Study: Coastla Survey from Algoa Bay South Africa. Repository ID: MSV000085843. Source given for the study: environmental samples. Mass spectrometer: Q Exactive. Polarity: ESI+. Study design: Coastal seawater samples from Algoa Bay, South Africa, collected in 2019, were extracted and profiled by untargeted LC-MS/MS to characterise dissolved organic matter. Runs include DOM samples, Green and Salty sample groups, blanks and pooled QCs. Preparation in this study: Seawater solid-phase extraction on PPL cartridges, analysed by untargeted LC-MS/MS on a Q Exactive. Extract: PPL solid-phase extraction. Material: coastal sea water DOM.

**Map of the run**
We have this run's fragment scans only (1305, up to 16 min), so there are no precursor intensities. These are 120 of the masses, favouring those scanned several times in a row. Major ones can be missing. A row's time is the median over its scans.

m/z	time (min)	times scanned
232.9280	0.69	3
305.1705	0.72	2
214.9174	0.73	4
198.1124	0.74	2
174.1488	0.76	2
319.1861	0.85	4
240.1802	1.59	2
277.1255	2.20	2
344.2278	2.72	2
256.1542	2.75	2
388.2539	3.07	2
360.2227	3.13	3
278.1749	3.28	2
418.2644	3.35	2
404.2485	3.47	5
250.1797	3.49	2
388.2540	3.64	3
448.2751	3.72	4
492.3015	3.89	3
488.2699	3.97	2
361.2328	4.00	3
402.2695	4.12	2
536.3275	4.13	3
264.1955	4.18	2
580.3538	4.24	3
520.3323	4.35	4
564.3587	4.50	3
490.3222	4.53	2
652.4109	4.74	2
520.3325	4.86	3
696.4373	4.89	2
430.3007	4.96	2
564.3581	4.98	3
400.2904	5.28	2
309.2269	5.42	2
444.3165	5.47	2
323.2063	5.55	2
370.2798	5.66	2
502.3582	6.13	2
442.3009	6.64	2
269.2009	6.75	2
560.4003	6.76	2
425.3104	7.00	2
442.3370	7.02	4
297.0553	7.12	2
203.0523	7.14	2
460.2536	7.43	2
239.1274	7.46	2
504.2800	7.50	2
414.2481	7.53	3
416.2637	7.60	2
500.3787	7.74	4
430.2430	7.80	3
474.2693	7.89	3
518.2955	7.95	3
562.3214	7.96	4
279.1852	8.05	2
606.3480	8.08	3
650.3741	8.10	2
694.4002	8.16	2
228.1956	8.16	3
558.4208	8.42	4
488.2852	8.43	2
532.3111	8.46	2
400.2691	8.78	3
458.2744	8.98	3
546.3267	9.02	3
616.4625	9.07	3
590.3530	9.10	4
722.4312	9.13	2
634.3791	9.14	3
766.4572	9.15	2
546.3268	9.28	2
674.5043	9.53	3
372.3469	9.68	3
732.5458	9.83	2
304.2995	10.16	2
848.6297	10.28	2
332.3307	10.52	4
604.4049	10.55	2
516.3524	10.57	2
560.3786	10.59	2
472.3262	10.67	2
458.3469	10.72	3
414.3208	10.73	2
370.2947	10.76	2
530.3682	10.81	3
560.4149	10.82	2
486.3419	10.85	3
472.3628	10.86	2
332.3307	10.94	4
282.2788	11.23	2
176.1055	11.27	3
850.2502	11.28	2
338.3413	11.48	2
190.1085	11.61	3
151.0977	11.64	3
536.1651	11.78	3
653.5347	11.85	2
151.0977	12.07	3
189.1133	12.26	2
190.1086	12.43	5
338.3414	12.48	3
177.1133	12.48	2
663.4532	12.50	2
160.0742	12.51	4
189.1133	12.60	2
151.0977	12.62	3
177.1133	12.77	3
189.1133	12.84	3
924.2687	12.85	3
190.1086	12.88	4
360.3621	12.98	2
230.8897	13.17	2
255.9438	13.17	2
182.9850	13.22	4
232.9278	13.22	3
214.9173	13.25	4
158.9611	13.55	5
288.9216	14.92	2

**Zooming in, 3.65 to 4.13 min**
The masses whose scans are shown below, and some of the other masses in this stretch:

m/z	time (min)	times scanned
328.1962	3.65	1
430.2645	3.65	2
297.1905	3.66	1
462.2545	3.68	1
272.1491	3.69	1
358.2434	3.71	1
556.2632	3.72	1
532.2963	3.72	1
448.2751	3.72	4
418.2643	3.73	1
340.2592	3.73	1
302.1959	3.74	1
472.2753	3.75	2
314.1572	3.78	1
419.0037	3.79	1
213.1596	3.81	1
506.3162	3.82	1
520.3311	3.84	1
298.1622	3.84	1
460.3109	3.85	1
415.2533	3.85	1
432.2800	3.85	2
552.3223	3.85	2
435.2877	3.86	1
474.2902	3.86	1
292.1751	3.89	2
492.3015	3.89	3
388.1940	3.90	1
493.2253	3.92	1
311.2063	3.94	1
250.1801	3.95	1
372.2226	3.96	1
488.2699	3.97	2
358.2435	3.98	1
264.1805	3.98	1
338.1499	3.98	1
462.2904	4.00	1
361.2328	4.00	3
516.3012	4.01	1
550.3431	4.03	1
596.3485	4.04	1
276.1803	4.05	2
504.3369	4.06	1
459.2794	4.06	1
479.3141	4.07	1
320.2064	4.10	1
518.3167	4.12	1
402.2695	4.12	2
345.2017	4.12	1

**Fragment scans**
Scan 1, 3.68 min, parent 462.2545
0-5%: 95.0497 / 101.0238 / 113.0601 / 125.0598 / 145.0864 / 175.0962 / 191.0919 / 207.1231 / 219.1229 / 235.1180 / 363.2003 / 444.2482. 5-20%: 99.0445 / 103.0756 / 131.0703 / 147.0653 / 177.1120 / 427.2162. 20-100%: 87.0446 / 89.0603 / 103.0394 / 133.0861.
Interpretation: By mass alone: 131.0703 C6H11O3+, 103.0756 C5H11O2+, 103.0394 C4H7O3+, 99.0445 C5H7O2+, 89.0603 C4H9O2+, 87.0446 C4H7O2+. Often a marker: 89.0603 (polyethylene glycol unit); isomers are possible. Tentative formulas, best first: C18H40NO12+, score 0.32.

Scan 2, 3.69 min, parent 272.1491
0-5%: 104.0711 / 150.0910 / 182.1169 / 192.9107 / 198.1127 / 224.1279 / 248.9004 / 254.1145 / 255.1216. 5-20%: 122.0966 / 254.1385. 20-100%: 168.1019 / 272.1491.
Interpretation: Ion C13H22NO5+, likely [M+H]+ of C13H21NO5; structure open. Estimated probability 0.81.
Fragment ions:
272.1491 C13H22NO5+ precursor
254.1385 C13H20NO4+
198.1127 C10H16NO3+
168.1019 C9H14NO2+
122.0966 C8H12N+

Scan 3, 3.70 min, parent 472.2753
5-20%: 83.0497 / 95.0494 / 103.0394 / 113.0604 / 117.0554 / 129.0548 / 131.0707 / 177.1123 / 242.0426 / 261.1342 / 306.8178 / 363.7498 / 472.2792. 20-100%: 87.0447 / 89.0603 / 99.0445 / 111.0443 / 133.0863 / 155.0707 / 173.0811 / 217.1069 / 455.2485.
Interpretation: Ion C20H42NO11+, likely [M+NH4]+ of C20H38O11; structure open. Estimated probability 0.92.
Chance of each structure for C20H38O11 [M+NH4]+:
OCCOCCOCCOCCOC1COC2C(OCCOCCOCCO)COC12 (in silico) 0.12
OCCOCCOCCOCCOC=COC=COCCOCCOCCOCCO (in silico) 0.03
something else 0.85
Fragment ions:
472.2792 C20H42NO11+ precursor
455.2485 C20H39O11+
217.1069 C10H17O5+
177.1123 C8H17O4+
173.0811 C8H13O4+
155.0707 C8H11O3+
131.0707 C6H11O3+
129.0548 C6H9O3+
117.0554 C5H9O3+
113.0604 C6H9O2+
111.0443 C6H7O2+
103.0394 C4H7O3+
99.0445 C5H7O2+
95.0494 C6H7O+
89.0603 C4H9O2+
87.0447 C4H7O2+
83.0497 C5H7O+

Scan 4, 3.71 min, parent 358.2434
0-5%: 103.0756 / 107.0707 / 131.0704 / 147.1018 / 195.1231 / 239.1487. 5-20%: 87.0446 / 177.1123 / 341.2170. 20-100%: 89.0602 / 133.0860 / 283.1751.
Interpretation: Ion C15H36NO8+, likely [M+NH4]+ of C15H32O8; structure open. Estimated probability 0.99. Class: Organooxygen compounds.
Fragment ions:
341.2170 C15H33O8+
283.1751 C12H27O7+
177.1123 C8H17O4+
89.0602 C4H9O2+
87.0446 C4H7O2+

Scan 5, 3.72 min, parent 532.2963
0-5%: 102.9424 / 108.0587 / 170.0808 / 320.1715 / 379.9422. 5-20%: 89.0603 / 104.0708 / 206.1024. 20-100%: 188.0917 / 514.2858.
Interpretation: By mass alone: 104.0708 C4H10NO2+, 89.0603 C4H9O2+.

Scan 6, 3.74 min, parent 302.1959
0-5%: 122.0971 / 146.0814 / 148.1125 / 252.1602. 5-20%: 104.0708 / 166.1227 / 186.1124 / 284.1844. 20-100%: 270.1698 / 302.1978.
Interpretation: Ion C15H28NO5+, likely [M+H]+ of C15H27NO5; structure open. Estimated probability 0.95.
Fragment ions:
302.1978 C15H28NO5+ precursor
270.1698 C14H24NO4+
186.1124 C9H16NO3+
166.1227 C10H16NO+
122.0971 C8H12N+
104.0708 C4H10NO2+

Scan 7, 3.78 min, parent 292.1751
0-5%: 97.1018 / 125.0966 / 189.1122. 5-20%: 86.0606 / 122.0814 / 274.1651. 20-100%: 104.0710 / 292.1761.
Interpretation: Ion C13H26NO6+, likely [M+H]+ of C13H25NO6; structure open. Estimated probability 0.97.
Chance of each structure for C13H25NO6 [M+H]+:
O=C(O)CCCCCCCC(=O)NC(CO)(CO)CO (in silico) 0.20
something else 0.80
Fragment ions:
292.1761 C13H26NO6+ precursor
274.1651 C13H24NO5+
122.0814 C4H12NO3+
104.0710 C4H10NO2+
86.0606 C4H8NO+

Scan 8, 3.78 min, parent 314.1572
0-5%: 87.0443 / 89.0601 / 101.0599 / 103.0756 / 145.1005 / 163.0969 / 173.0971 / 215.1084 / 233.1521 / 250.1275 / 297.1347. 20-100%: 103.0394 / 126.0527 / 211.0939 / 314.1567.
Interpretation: Ion C13H25NNaO6+, likely [M+Na]+ of C13H25NO6; structure open. Another ion of the same compound would help confirm this. Estimated probability 0.90.
Fragment ions:
314.1567 C13H25NNaO6+ precursor
211.0939 C9H16NaO4+
126.0527 C4H9NNaO2+
103.0756 C5H11O2+
103.0394 C4H7O3+
89.0601 C4H9O2+

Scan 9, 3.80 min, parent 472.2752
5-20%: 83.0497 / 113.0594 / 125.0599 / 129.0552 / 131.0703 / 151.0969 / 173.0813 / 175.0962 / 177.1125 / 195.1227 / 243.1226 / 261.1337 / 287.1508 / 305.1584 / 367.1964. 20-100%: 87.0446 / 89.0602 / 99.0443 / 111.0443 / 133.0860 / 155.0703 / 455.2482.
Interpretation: Ion C20H42NO11+, likely [M+NH4]+ of C20H38O11; structure open. Estimated probability 0.95.
Chance of each structure for C20H38O11 [M+NH4]+:
OCCOCCOCCOCCOC1COC2C(OCCOCCOCCO)COC12 (in silico) 0.12
OCCOCCOCCOCCOC=COC=COCCOCCOCCOCCO (in silico) 0.03
something else 0.85
Fragment ions:
367.1964 C16H31O9+
243.1226 C12H19O5+
195.1227 C8H19O5+
177.1125 C8H17O4+
175.0962 C8H15O4+
173.0813 C8H13O4+
155.0703 C8H11O3+
151.0969 C6H15O4+
131.0703 C6H11O3+
129.0552 C6H9O3+
125.0599 C7H9O2+
113.0594 C6H9O2+
111.0443 C6H7O2+
99.0443 C5H7O2+
89.0602 C4H9O2+
87.0446 C4H7O2+
83.0497 C5H7O+

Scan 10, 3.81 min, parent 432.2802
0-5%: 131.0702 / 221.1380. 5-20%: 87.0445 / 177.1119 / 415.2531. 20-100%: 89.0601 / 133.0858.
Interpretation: [M+NH4]+ of C18H38O10, probably Nonaethylene glycol, OCCOCCOCCOCCOCCOCCOCCOCCOCCO. Estimated probability 0.88. Class: Organooxygen compounds.
Chance of each structure for C18H38O10 [M+NH4]+:
Nonaethylene glycol, OCCOCCOCCOCCOCCOCCOCCOCCOCCO 0.88
something else 0.12
Fragment ions:
177.1119 C8H17O4+
89.0601 C4H9O2+
87.0445 C4H7O2+

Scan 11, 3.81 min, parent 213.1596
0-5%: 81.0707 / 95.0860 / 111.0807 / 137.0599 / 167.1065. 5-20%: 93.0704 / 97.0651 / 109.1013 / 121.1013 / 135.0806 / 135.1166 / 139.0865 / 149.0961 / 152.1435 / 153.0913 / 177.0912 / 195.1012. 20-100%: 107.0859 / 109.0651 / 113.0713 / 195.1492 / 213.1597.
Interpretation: Ion C11H21N2O2+, likely [M+H]+ of C11H20N2O2; structure open. Estimated probability 0.91.
Chance of each structure for C11H20N2O2 [M+H]+:
4-methyl-5-(6-oxoheptyl)imidazolidin-2-one, CC(=O)CCCCCC1NC(=O)NC1C 0.33
something else 0.67
Fragment ions:
213.1597 C11H21N2O2+ precursor
195.1492 C11H19N2O+
167.1065 C10H15O2+
153.0913 C9H13O2+
152.1435 C10H18N+
149.0961 C10H13O+
139.0865 C7H11N2O+
135.1166 C10H15+
135.0806 C9H11O+
121.1013 C9H13+
113.0713 C5H9N2O+
111.0807 C7H11O+
109.1013 C8H13+
109.0651 C7H9O+
107.0859 C8H11+
97.0651 C6H9O+
95.0860 C7H11+
93.0704 C7H9+
81.0707 C6H9+

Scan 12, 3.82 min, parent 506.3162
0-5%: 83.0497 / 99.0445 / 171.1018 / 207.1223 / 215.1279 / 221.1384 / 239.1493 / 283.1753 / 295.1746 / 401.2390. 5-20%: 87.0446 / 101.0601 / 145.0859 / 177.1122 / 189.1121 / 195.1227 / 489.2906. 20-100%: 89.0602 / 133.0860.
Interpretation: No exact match. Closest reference: undecaethylene glycol, OCCOCCOCCOCCOCCOCCOCCOCCOCCOCCOCCO ([M+NH4]+ 520.3328), shifted by -14.0157 (-CH2). Formula C21H44O12, [M+NH4]+. Treat the relationship as a lead only.
Fragment ions:
489.2906 C21H45O12+
221.1384 C10H21O5+
207.1223 C9H19O5+
177.1122 C8H17O4+
89.0602 C4H9O2+
87.0446 C4H7O2+

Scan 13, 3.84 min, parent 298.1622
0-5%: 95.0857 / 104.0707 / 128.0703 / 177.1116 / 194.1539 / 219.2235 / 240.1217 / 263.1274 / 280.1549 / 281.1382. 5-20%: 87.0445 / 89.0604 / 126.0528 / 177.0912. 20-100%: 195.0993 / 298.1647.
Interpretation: Ion formula probably C13H25NNaO5+. Estimated probability 0.86.
Fragment ions:
298.1647 C13H25NNaO5+ precursor
240.1217 C10H19NNaO4+
195.0993 C9H16NaO3+
194.1539 C12H20NO+
177.1116 C8H17O4+
177.0912 C11H13O2+
128.0703 C6H10NO2+
126.0528 C4H9NNaO2+
104.0707 C4H10NO2+
95.0857 C7H11+
89.0604 C4H9O2+
87.0445 C4H7O2+

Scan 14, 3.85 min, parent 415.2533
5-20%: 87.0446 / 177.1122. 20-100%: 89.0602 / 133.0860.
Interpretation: Comes out with scan 10, and the two masses fit one molecule, C18H38O10, as [M+NH4]+ there and [M+H]+ here. Tentative: Nonaethylene glycol (C18H38O10, [M+H]+), OCCOCCOCCOCCOCCOCCOCCOCCOCCO, or a close isomer. Class: Organooxygen compounds.
Fragment ions:
177.1122 C8H17O4+
89.0602 C4H9O2+
87.0446 C4H7O2+

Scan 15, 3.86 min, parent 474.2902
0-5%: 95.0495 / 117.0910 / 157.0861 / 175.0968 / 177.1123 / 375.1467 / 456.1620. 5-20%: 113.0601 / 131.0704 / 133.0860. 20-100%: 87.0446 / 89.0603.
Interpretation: Ion C20H44NO11+, likely [M+NH4]+ of C20H40O11; structure open. Estimated probability 0.97. Class: Organooxygen compounds.
Chance of each structure for C20H40O11 [M+NH4]+:
CC(=O)OCCOCCOCCOCCOCCOCCOCCOCCOCCO (in silico) 0.23
something else 0.77
Fragment ions:
175.0968 C8H15O4+
131.0704 C6H11O3+
113.0601 C6H9O2+
89.0603 C4H9O2+
87.0446 C4H7O2+

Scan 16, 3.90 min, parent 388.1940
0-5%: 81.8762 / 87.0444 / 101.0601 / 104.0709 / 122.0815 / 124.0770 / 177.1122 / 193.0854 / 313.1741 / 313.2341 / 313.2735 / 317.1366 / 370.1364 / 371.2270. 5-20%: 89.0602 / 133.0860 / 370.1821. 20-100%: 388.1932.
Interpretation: By mass alone: 122.0815 C4H12NO3+, 104.0709 C4H10NO2+, 101.0601 C5H9O2+, 89.0602 C4H9O2+, 87.0444 C4H7O2+. Often a marker: 89.0602 (polyethylene glycol unit); isomers are possible.

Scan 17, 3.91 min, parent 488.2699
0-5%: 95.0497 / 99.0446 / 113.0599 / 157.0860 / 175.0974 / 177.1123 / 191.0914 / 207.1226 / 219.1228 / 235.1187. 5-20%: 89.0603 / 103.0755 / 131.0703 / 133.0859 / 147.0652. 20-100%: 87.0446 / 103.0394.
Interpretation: Ion C20H42NO12+, likely [M+NH4]+ of C20H38O12; structure open. Estimated probability 0.98. Class: Carboxylic acids and derivatives.
Chance of each structure for C20H38O12 [M+NH4]+:
CC(=O)OCCOCCOCCOCCOCCOCCOCCOCCOCC(=O)O 0.23
COC(=O)CCOCCOCCOCCOCCOCCOCCOCCOCC(=O)O 0.13
O=CCOCCOCCOCCOCCOCCOCCOCCOCCOCC(=O)O (in silico) 0.05
something else 0.59
Fragment ions:
147.0652 C6H11O4+
131.0703 C6H11O3+
103.0755 C5H11O2+
103.0394 C4H7O3+
89.0603 C4H9O2+
87.0446 C4H7O2+

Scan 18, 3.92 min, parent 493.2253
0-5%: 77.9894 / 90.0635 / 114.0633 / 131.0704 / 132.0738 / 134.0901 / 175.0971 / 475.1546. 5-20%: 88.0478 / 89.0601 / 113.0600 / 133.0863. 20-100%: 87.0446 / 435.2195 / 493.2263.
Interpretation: Comes out with scan 17, and together they fit one molecule, C20H38O12, as [M+NH4]+ there and [M+Na]+ here. The ion is then C20H38NaO12+.
Fragment ions:
493.2263 C20H38NaO12+ precursor
175.0971 C8H15O4+
131.0704 C6H11O3+
113.0600 C6H9O2+
89.0601 C4H9O2+
87.0446 C4H7O2+

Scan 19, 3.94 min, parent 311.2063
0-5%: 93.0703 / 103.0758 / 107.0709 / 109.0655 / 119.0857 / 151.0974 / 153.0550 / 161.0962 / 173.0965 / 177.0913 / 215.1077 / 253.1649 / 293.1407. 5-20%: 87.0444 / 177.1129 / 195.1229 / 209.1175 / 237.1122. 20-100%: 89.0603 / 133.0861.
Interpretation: Ion C14H31O7+, likely [M+H]+ of C14H30O7; structure open. Estimated probability 0.91. Class: Organooxygen compounds.
Fragment ions:
209.1175 C12H17O3+
195.1229 C8H19O5+
177.1129 C8H17O4+
89.0603 C4H9O2+
87.0444 C4H7O2+

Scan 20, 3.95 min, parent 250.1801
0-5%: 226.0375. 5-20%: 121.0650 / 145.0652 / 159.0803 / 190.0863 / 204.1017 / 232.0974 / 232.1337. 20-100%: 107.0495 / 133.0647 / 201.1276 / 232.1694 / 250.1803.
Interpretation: Putatively N,O-Didesvenlafaxine (C15H23NO2, [M+H]+): CNCC(c1ccc(O)cc1)C1(O)CCCCC1. Belongs to Organic oxygen compounds / Organooxygen compounds.
Fragment ions:
250.1803 C15H24NO2+ precursor
232.1694 C15H22NO+
201.1276 C14H17O+
133.0647 C9H9O+
121.0650 C8H9O+
107.0495 C7H7O+

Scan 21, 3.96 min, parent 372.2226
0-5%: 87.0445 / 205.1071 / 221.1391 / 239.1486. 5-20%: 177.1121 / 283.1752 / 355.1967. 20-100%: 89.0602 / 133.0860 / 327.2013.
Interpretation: Ion C15H34NO9+, likely [M+NH4]+ of C15H30O9; structure open. Estimated probability 0.96. Class: Carboxylic acids and derivatives.
Chance of each structure for C15H30O9 [M+NH4]+:
O=C(O)CCOCCOCCOCCOCCOCCOCCO 0.43
COC(=O)COCCOCCOCCOCCOCCOCCO 0.09
something else 0.48
Fragment ions:
355.1967 C15H31O9+
327.2013 C14H31O8+
283.1752 C12H27O7+
177.1121 C8H17O4+
89.0602 C4H9O2+

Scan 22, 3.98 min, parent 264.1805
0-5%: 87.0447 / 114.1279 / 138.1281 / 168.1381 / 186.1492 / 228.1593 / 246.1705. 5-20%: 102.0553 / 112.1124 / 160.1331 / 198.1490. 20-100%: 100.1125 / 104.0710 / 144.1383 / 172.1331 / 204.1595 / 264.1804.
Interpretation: Ion formula C12H26NO5+; adduct and structure open. Estimated probability 0.96. Class: Carboxylic acids and derivatives.
Fragment ions:
264.1804 C12H26NO5+ precursor
246.1705 C12H24NO4+
204.1595 C10H22NO3+
198.1490 C11H20NO2+
172.1331 C9H18NO2+
160.1331 C8H18NO2+
144.1383 C8H18NO+
112.1124 C7H14N+
104.0710 C4H10NO2+
102.0553 C4H8NO2+
100.1125 C6H14N+

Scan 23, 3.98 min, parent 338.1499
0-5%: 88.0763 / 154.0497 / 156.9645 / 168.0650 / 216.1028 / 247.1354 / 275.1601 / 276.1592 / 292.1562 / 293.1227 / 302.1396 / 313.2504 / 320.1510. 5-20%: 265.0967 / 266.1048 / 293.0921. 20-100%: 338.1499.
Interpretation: [M+H]+ of C19H19N3O3: Zolpidem carboxylic acid, Cc1ccc2nc(-c3ccc(C(=O)O)cc3)c(CC(=O)N(C)C)n2c1, or an isomer much like it. Estimated probability 0.96. Class: Azoles.
Chance of each structure for C19H19N3O3 [M+H]+:
Zolpidem carboxylic acid, Cc1ccc2nc(-c3ccc(C(=O)O)cc3)c(CC(=O)N(C)C)n2c1 0.30
Cc1ccc(-c2nc3ccc(C(=O)O)cn3c2CC(=O)N(C)C)cc1 0.25
something else 0.45
Fragment ions:
338.1499 C19H20N3O3+ precursor
293.0921 C17H13N2O3+
266.1048 C16H14N2O2+•
216.1028 C13H14NO2+
168.0650 C8H10NO3+
154.0497 C7H8NO3+

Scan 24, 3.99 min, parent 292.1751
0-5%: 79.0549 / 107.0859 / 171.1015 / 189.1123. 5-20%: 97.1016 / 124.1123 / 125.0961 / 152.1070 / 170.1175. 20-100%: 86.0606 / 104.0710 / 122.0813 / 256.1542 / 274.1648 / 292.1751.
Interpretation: Ion C13H26NO6+, likely [M+H]+ of C13H25NO6; structure open. Estimated probability 0.94.
Chance of each structure for C13H25NO6 [M+H]+:
O=C(O)CCCCCCCC(=O)NC(CO)(CO)CO (in silico) 0.20
something else 0.80
Fragment ions:
292.1751 C13H26NO6+ precursor
274.1648 C13H24NO5+
256.1542 C13H22NO4+
189.1123 C9H17O4+
170.1175 C9H16NO2+
152.1070 C9H14NO+
125.0961 C8H13O+
124.1123 C8H14N+
122.0813 C4H12NO3+
104.0710 C4H10NO2+
97.1016 C7H13+
86.0606 C4H8NO+

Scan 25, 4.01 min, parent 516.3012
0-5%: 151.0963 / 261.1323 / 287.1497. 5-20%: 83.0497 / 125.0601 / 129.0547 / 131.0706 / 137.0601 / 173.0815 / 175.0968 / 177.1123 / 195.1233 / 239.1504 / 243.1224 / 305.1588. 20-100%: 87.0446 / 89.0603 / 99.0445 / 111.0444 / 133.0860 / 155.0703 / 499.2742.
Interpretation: Ion formula probably C22H46NO12+. Estimated probability 0.69.
Chance of each structure for C22H42O12 [M+NH4]+:
OCCOCCOCCOCCOC1COC2C(OCCOCCOCCOCCO)COC12 0.28
O=C(CCCCC(=O)OCCOCCOCCOCCO)OCCOCCOCCOCCO 0.06
OCCOCCOCCOCCOCCOC1COC2C(OCCOCCOCCO)COC12 (in silico) 0.03
something else 0.63
Fragment ions:
243.1224 C12H19O5+
239.1504 C10H23O6+
195.1233 C8H19O5+
177.1123 C8H17O4+
175.0968 C8H15O4+
173.0815 C8H13O4+
155.0703 C8H11O3+
151.0963 C6H15O4+
137.0601 C8H9O2+
131.0706 C6H11O3+
129.0547 C6H9O3+
125.0601 C7H9O2+
111.0444 C6H7O2+
99.0445 C5H7O2+
89.0603 C4H9O2+
87.0446 C4H7O2+
83.0497 C5H7O+

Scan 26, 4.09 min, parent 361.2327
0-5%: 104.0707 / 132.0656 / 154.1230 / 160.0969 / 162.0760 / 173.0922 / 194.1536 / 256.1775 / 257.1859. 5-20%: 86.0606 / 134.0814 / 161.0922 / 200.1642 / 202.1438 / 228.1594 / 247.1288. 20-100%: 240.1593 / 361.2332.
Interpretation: Ion formula probably C17H33N2O6+. Estimated probability 0.80.
Fragment ions:
361.2332 C17H33N2O6+ precursor
247.1288 C10H19N2O5+
240.1593 C13H22NO3+
228.1594 C12H22NO3+
202.1438 C10H20NO3+
200.1642 C11H22NO2+
162.0760 C6H12NO4+
161.0922 C6H13N2O3+
134.0814 C5H12NO3+
86.0606 C4H8NO+

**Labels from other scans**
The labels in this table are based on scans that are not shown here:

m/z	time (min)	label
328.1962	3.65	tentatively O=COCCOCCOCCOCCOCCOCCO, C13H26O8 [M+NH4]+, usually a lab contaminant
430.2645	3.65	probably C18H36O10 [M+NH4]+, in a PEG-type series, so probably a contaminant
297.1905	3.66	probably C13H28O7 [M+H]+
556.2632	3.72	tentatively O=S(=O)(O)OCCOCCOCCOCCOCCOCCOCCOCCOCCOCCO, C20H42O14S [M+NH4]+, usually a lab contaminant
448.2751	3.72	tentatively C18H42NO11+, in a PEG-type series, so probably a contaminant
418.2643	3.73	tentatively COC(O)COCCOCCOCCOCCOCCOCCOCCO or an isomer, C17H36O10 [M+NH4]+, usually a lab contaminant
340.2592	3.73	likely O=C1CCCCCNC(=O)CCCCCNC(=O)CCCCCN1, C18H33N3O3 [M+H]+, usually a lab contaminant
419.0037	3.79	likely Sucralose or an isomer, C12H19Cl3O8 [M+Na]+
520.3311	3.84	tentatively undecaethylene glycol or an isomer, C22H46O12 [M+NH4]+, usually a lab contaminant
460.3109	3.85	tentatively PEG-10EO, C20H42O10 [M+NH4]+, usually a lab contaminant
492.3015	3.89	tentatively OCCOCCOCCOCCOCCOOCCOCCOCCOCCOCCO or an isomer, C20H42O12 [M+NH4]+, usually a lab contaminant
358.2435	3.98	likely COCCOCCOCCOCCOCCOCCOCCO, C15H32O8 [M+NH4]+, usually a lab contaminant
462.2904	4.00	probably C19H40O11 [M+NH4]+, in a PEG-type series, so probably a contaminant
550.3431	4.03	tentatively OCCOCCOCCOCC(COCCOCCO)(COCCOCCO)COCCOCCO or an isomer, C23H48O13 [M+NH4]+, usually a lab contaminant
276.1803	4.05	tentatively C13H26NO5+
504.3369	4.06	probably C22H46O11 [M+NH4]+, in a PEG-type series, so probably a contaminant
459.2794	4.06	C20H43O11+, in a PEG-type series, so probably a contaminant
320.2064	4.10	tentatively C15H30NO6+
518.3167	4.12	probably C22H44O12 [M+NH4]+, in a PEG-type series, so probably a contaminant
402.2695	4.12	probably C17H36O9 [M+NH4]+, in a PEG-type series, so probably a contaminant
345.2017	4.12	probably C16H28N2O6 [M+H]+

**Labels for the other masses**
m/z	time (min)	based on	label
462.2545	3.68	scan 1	unassigned
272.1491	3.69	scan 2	probably C13H21NO5 [M+H]+
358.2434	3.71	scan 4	probably C15H32O8 [M+NH4]+, in a PEG-type series, so probably a contaminant
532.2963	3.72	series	likely an ethoxylated polymer, in a series 44.026 Da apart in neutral mass
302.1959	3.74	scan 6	probably C15H27NO5 [M+H]+
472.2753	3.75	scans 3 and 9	probably C20H38O11 [M+NH4]+, in a PEG-type series, so probably a contaminant
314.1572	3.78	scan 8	probably C13H25NO6 [M+Na]+
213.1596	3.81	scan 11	probably C11H20N2O2 [M+H]+
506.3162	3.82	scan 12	probably C21H44O12 [M+NH4]+, in a PEG-type series, so probably a contaminant
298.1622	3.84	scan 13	tentatively C13H25NNaO5+
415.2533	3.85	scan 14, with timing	probably [M+H]+ of the molecule that gives 432.2800 (likely Nonaethylene glycol), usually a lab contaminant
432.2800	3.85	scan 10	likely Nonaethylene glycol, C18H38O10 [M+NH4]+, usually a lab contaminant
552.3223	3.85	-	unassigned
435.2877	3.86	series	likely an ethoxylated polymer, in a series 44.026 Da apart in neutral mass
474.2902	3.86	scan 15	probably C20H40O11 [M+NH4]+, in a PEG-type series, so probably a contaminant
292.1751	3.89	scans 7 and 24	probably C13H25NO6 [M+H]+
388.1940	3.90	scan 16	unassigned
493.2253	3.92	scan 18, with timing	probably [M+Na]+ of the molecule that gives 488.2699 (C20H38O12), in a PEG-type series, so probably a contaminant
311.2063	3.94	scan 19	probably C14H30O7 [M+H]+
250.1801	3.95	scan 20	putatively N,O-Didesvenlafaxine, C15H23NO2 [M+H]+
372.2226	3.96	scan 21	probably C15H30O9 [M+NH4]+, in a PEG-type series, so probably a contaminant
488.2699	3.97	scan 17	probably C20H38O12 [M+NH4]+, in a PEG-type series, so probably a contaminant
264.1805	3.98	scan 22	C12H26NO5+
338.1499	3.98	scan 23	Zolpidem carboxylic acid or an isomer, C19H19N3O3 [M+H]+
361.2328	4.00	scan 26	tentatively C17H33N2O6+
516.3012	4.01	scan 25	tentatively C22H46NO12+, in a PEG-type series, so probably a contaminant
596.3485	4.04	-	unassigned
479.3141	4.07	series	likely an ethoxylated polymer, in a series 44.026 Da apart in neutral mass

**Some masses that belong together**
- At 3.85 min, 2 masses probably come from one molecule, likely Nonaethylene glycol (C18H38O10), usually a lab contaminant: 432.2800 [M+NH4]+ and 415.2533 [M+H]+.
- At 3.97 min, 2 masses probably come from one molecule, C20H38O12, in a PEG-type series, so probably a contaminant: 488.2699 [M+NH4]+ and 493.2253 [M+Na]+.